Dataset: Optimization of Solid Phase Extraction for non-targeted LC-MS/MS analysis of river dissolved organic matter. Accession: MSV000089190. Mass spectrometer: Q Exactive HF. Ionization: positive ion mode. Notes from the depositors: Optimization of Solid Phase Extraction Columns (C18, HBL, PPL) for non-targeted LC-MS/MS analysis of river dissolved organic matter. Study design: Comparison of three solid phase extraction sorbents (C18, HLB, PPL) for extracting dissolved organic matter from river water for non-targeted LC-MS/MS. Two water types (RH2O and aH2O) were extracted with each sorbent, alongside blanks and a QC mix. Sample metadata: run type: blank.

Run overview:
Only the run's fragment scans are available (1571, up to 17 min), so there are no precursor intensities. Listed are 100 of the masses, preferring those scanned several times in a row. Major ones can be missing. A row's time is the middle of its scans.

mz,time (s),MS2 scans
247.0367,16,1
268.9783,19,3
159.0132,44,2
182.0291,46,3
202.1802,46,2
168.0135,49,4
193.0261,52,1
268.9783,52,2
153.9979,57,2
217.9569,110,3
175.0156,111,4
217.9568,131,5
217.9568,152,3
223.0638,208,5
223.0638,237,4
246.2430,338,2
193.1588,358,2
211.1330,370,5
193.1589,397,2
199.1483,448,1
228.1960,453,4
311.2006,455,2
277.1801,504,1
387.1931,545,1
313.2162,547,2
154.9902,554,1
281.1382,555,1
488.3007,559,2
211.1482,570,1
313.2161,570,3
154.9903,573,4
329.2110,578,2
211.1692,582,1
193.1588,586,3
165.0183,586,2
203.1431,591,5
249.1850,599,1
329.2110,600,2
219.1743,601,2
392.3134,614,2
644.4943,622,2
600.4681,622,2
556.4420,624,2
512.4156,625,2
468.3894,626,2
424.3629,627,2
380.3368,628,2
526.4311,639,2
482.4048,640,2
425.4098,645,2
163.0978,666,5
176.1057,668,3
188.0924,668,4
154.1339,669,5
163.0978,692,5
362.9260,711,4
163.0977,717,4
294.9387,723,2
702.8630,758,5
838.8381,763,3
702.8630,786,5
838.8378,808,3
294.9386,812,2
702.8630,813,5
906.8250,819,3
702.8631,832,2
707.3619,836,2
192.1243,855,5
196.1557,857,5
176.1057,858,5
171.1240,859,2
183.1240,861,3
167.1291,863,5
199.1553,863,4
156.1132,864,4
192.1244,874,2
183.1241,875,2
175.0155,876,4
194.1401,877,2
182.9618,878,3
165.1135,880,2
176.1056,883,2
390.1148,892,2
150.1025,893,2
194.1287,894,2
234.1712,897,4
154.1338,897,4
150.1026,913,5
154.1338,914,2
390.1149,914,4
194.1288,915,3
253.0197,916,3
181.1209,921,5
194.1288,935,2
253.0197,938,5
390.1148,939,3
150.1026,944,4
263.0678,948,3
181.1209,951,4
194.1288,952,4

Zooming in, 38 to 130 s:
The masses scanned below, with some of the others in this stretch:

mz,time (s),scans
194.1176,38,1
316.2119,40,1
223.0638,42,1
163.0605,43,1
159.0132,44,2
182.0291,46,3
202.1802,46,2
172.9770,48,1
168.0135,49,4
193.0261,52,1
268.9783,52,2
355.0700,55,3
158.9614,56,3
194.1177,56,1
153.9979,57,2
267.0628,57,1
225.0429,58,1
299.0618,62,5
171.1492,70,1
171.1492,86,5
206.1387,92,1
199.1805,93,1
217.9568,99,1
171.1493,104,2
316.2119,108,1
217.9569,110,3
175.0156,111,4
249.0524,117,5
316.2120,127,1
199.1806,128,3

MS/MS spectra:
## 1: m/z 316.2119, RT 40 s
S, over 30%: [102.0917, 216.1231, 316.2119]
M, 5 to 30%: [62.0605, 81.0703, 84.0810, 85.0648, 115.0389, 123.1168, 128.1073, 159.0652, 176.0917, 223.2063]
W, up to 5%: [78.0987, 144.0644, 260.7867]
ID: [M+H]+ of C16H29NO5; best candidate, uncertain: COC(=O)CCC(=O)OCCN1C(C)(C)CC(O)CC1(C)C. Confidence 0.61.
Assigned peaks: 62.0605 = C2H8NO+ | 81.0703 = C6H9+ | 84.0810 = C5H10N+ | 85.0648 = C5H9O+ | 102.0917 = C5H12NO+ | 115.0389 = C5H7O3+ | 123.1168 = C9H15+ | 128.1073 = C7H14NO+ | 159.0652 = C7H11O4+ | 176.0917 = C7H14NO4+ | 216.1231 = C10H18NO4+ | 223.2063 = C15H27O+ | 316.2119 = precursor
Candidates for C16H29NO5 [M+H]+, with the chance of each: COC(=O)CCC(=O)OCCN1C(C)(C)CC(O)CC1(C)C (0.61) | C=C(CC(=O)OC)OOCCN1C(C)(C)CC(O)CC1(C)C (0.07) | COC(=O)CCC(=O)OCCN1C(C)(C)CCC(O)C1(C)C (0.05) | something else (0.27)

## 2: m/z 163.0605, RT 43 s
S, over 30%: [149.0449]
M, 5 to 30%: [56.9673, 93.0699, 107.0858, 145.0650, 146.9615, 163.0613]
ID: Reads as siloxane background ion. Confidence 0.95.

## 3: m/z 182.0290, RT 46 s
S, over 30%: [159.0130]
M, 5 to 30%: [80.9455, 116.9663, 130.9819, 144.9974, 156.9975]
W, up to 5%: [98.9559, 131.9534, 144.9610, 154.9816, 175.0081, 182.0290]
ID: Reads as inorganic or metal-containing ion. This scan alone may not settle the call. Confidence 0.78.

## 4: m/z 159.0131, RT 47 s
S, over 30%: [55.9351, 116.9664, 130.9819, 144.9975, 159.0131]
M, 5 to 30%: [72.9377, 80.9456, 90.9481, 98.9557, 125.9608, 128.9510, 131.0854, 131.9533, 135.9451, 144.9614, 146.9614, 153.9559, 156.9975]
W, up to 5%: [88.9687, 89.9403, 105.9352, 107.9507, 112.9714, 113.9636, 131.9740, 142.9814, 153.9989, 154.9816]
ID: Reads as inorganic or metal-containing ion. Confidence 0.80.

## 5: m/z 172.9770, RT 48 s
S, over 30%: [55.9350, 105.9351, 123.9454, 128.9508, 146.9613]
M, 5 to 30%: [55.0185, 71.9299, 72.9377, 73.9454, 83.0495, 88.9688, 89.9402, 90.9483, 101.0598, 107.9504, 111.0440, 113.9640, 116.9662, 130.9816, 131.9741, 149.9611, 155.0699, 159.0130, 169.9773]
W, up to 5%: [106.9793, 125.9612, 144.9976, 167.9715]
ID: Reads as inorganic or metal-containing ion. Confidence 0.80.

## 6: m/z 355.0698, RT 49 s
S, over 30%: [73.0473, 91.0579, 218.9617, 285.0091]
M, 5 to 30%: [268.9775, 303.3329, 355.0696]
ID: Reads as siloxane background ion. Confidence 0.95.

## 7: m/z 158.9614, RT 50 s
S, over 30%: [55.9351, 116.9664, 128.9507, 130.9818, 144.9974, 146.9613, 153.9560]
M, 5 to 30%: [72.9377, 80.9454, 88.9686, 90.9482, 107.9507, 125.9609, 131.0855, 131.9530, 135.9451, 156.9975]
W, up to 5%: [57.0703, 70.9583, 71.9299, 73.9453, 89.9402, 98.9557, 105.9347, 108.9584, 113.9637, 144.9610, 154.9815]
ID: Reads as salt cluster ion. Confidence 0.80.

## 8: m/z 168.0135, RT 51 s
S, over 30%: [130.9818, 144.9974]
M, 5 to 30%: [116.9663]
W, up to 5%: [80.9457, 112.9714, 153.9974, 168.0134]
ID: Reads as inorganic or metal-containing ion. This scan alone may not settle the call. Confidence 0.78.

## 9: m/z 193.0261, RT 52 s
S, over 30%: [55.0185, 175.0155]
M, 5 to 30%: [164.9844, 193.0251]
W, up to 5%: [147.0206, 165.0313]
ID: Ion formula probably C6H10O5P+. Confidence 0.68.
Assigned peaks: 55.0185 = C3H3O+ | 147.0206 = C5H8O3P+ | 175.0155 = C6H8O4P+ | 193.0251 = precursor
Candidates for C6H9O5P [M+H]+, with the chance of each: (2,6-dioxocyclohexyl)phosphonic acid, O=C1CCCC(=O)C1P(=O)(O)O (0.14) | something else (0.86)

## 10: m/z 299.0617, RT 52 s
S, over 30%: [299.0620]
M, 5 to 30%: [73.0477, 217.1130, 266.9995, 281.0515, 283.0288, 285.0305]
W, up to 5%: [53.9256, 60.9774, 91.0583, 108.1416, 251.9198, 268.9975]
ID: Reads as metal adduct ion. Confidence 0.52.

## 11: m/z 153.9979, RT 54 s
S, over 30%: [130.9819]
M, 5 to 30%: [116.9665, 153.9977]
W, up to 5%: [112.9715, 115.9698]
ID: Reads as inorganic or metal-containing ion. Confidence 0.80.

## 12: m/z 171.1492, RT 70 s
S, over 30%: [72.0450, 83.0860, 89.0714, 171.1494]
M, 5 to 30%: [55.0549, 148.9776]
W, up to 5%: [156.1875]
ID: Likely formula C9H18N2O ([M+H]+, ion C9H19N2O+). Confidence 0.91.
Assigned peaks: 55.0549 = C4H7+ | 72.0450 = C3H6NO+ | 83.0860 = C6H11+ | 89.0714 = C3H9N2O+ | 171.1494 = precursor
Candidates for C9H18N2O [M+H]+, with the chance of each: 3-Cyclohexyl-1,1-dimethylurea, CN(C)C(=O)NC1CCCCC1 (0.24) | something else (0.76)

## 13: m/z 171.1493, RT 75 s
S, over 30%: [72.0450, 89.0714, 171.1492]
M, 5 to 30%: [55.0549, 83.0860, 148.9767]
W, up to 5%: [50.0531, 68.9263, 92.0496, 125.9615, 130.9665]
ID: Likely formula C9H18N2O ([M+H]+, ion C9H19N2O+). Confidence 0.90.
Assigned peaks: 55.0549 = C4H7+ | 72.0450 = C3H6NO+ | 83.0860 = C6H11+ | 89.0714 = C3H9N2O+ | 171.1492 = precursor
Candidates for C9H18N2O [M+H]+, with the chance of each: 3-Cyclohexyl-1,1-dimethylurea, CN(C)C(=O)NC1CCCCC1 (0.24) | something else (0.76)

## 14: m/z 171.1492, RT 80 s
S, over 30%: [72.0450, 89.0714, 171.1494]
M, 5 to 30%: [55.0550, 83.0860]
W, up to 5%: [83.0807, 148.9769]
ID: Likely formula C9H18N2O ([M+H]+, ion C9H19N2O+). Confidence 0.91.
Assigned peaks: 55.0550 = C4H7+ | 72.0450 = C3H6NO+ | 83.0860 = C6H11+ | 89.0714 = C3H9N2O+ | 171.1494 = precursor
Candidates for C9H18N2O [M+H]+, with the chance of each: 3-Cyclohexyl-1,1-dimethylurea, CN(C)C(=O)NC1CCCCC1 (0.24) | something else (0.76)

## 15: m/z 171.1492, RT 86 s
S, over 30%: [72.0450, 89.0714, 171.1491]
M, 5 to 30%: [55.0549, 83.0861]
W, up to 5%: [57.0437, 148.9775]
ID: Likely formula C9H18N2O ([M+H]+, ion C9H19N2O+). Confidence 0.91.
Assigned peaks: 55.0549 = C4H7+ | 72.0450 = C3H6NO+ | 83.0861 = C6H11+ | 89.0714 = C3H9N2O+ | 171.1491 = precursor
Candidates for C9H18N2O [M+H]+, with the chance of each: 3-Cyclohexyl-1,1-dimethylurea, CN(C)C(=O)NC1CCCCC1 (0.24) | something else (0.76)

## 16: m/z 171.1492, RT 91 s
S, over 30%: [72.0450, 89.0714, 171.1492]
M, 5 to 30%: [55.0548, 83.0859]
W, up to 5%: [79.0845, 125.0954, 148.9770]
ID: Likely formula C9H18N2O ([M+H]+, ion C9H19N2O+). Confidence 0.90.
Assigned peaks: 55.0548 = C4H7+ | 72.0450 = C3H6NO+ | 83.0859 = C6H11+ | 89.0714 = C3H9N2O+ | 125.0954 = C8H13O+ | 171.1492 = precursor
Candidates for C9H18N2O [M+H]+, with the chance of each: 3-Cyclohexyl-1,1-dimethylurea, CN(C)C(=O)NC1CCCCC1 (0.24) | something else (0.76)

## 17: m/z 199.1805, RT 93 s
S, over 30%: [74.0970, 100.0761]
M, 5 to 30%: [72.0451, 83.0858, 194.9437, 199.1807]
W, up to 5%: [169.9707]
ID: Likely formula C11H22N2O ([M+H]+, ion C11H23N2O+). Confidence 0.96. Likely class: Organic carbonic acids and derivatives.
Assigned peaks: 72.0451 = C3H6NO+ | 74.0970 = C4H12N+ | 83.0858 = C6H11+ | 100.0761 = C5H10NO+ | 199.1807 = precursor
Candidates for C11H22N2O [M+H]+, with the chance of each: 3-cyclohexyl-1,1-diethylurea, CCN(CC)C(=O)NC1CCCCC1 (0.20) | something else (0.80)

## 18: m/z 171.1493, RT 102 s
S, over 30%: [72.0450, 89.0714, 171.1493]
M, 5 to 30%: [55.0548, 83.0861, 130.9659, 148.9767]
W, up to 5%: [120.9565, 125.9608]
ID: Likely formula C9H18N2O ([M+H]+, ion C9H19N2O+). Confidence 0.90.
Assigned peaks: 55.0548 = C4H7+ | 72.0450 = C3H6NO+ | 83.0861 = C6H11+ | 89.0714 = C3H9N2O+ | 171.1493 = precursor
Candidates for C9H18N2O [M+H]+, with the chance of each: 3-Cyclohexyl-1,1-dimethylurea, CN(C)C(=O)NC1CCCCC1 (0.24) | something else (0.76)

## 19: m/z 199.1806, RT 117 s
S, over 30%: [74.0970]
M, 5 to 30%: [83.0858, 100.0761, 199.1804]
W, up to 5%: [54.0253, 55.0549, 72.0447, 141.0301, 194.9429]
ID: Likely formula C11H22N2O ([M+H]+, ion C11H23N2O+). Confidence 0.96. Likely class: Organic carbonic acids and derivatives.
Assigned peaks: 72.0447 = C3H6NO+ | 74.0970 = C4H12N+ | 83.0858 = C6H11+ | 100.0761 = C5H10NO+ | 199.1804 = precursor
Candidates for C11H22N2O [M+H]+, with the chance of each: 3-cyclohexyl-1,1-diethylurea, CCN(CC)C(=O)NC1CCCCC1 (0.20) | something else (0.80)

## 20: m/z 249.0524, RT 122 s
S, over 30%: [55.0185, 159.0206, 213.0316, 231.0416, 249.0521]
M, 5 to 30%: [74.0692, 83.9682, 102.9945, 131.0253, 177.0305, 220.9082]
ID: Ion formula probably C9H14O6P+. Confidence 0.79.
Assigned peaks: 55.0185 = C3H3O+ | 159.0206 = C6H8O3P+ | 177.0305 = C6H10O4P+ | 213.0316 = C9H10O4P+ | 231.0416 = C9H12O5P+ | 249.0521 = precursor

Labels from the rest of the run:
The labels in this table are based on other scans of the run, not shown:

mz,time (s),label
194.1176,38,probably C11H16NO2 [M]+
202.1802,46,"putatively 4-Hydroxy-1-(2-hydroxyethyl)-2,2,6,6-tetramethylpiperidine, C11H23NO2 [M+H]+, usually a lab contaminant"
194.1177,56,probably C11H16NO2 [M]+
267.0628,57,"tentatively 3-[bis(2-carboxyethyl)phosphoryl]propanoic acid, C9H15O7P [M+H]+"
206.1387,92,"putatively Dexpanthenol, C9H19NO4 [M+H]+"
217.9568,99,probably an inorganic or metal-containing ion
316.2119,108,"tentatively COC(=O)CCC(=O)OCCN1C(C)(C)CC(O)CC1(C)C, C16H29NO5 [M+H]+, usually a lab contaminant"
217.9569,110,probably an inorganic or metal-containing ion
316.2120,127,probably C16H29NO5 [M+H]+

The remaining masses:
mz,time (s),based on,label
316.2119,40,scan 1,"tentatively COC(=O)CCC(=O)OCCN1C(C)(C)CC(O)CC1(C)C, C16H29NO5 [M+H]+, usually a lab contaminant"
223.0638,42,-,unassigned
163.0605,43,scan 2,probably a siloxane background ion
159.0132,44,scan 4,probably an inorganic or metal-containing ion
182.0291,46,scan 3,probably an inorganic or metal-containing ion
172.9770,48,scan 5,probably an inorganic or metal-containing ion
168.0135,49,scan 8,probably an inorganic or metal-containing ion
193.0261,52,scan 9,tentatively C6H10O5P+
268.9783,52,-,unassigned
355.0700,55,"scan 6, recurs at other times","probably a siloxane background ion (perhaps background, or a peak's tail)"
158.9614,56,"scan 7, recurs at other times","probably a salt cluster ion (perhaps background, or a peak's tail)"
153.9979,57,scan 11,probably an inorganic or metal-containing ion
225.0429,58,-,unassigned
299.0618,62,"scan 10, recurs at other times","probably a metal adduct ion (perhaps background, or a peak's tail)"
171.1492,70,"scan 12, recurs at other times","probably C9H18N2O [M+H]+ (perhaps background, or a peak's tail)"
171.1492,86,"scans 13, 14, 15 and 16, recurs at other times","probably C9H18N2O [M+H]+ (perhaps background, or a peak's tail)"
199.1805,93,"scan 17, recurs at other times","probably C11H22N2O [M+H]+ (perhaps background, or a peak's tail)"
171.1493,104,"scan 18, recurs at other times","probably C9H18N2O [M+H]+ (perhaps background, or a peak's tail)"
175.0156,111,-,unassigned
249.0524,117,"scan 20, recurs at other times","tentatively C9H14O6P+ (perhaps background, or a peak's tail)"
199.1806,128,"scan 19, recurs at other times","probably C11H22N2O [M+H]+ (perhaps background, or a peak's tail)"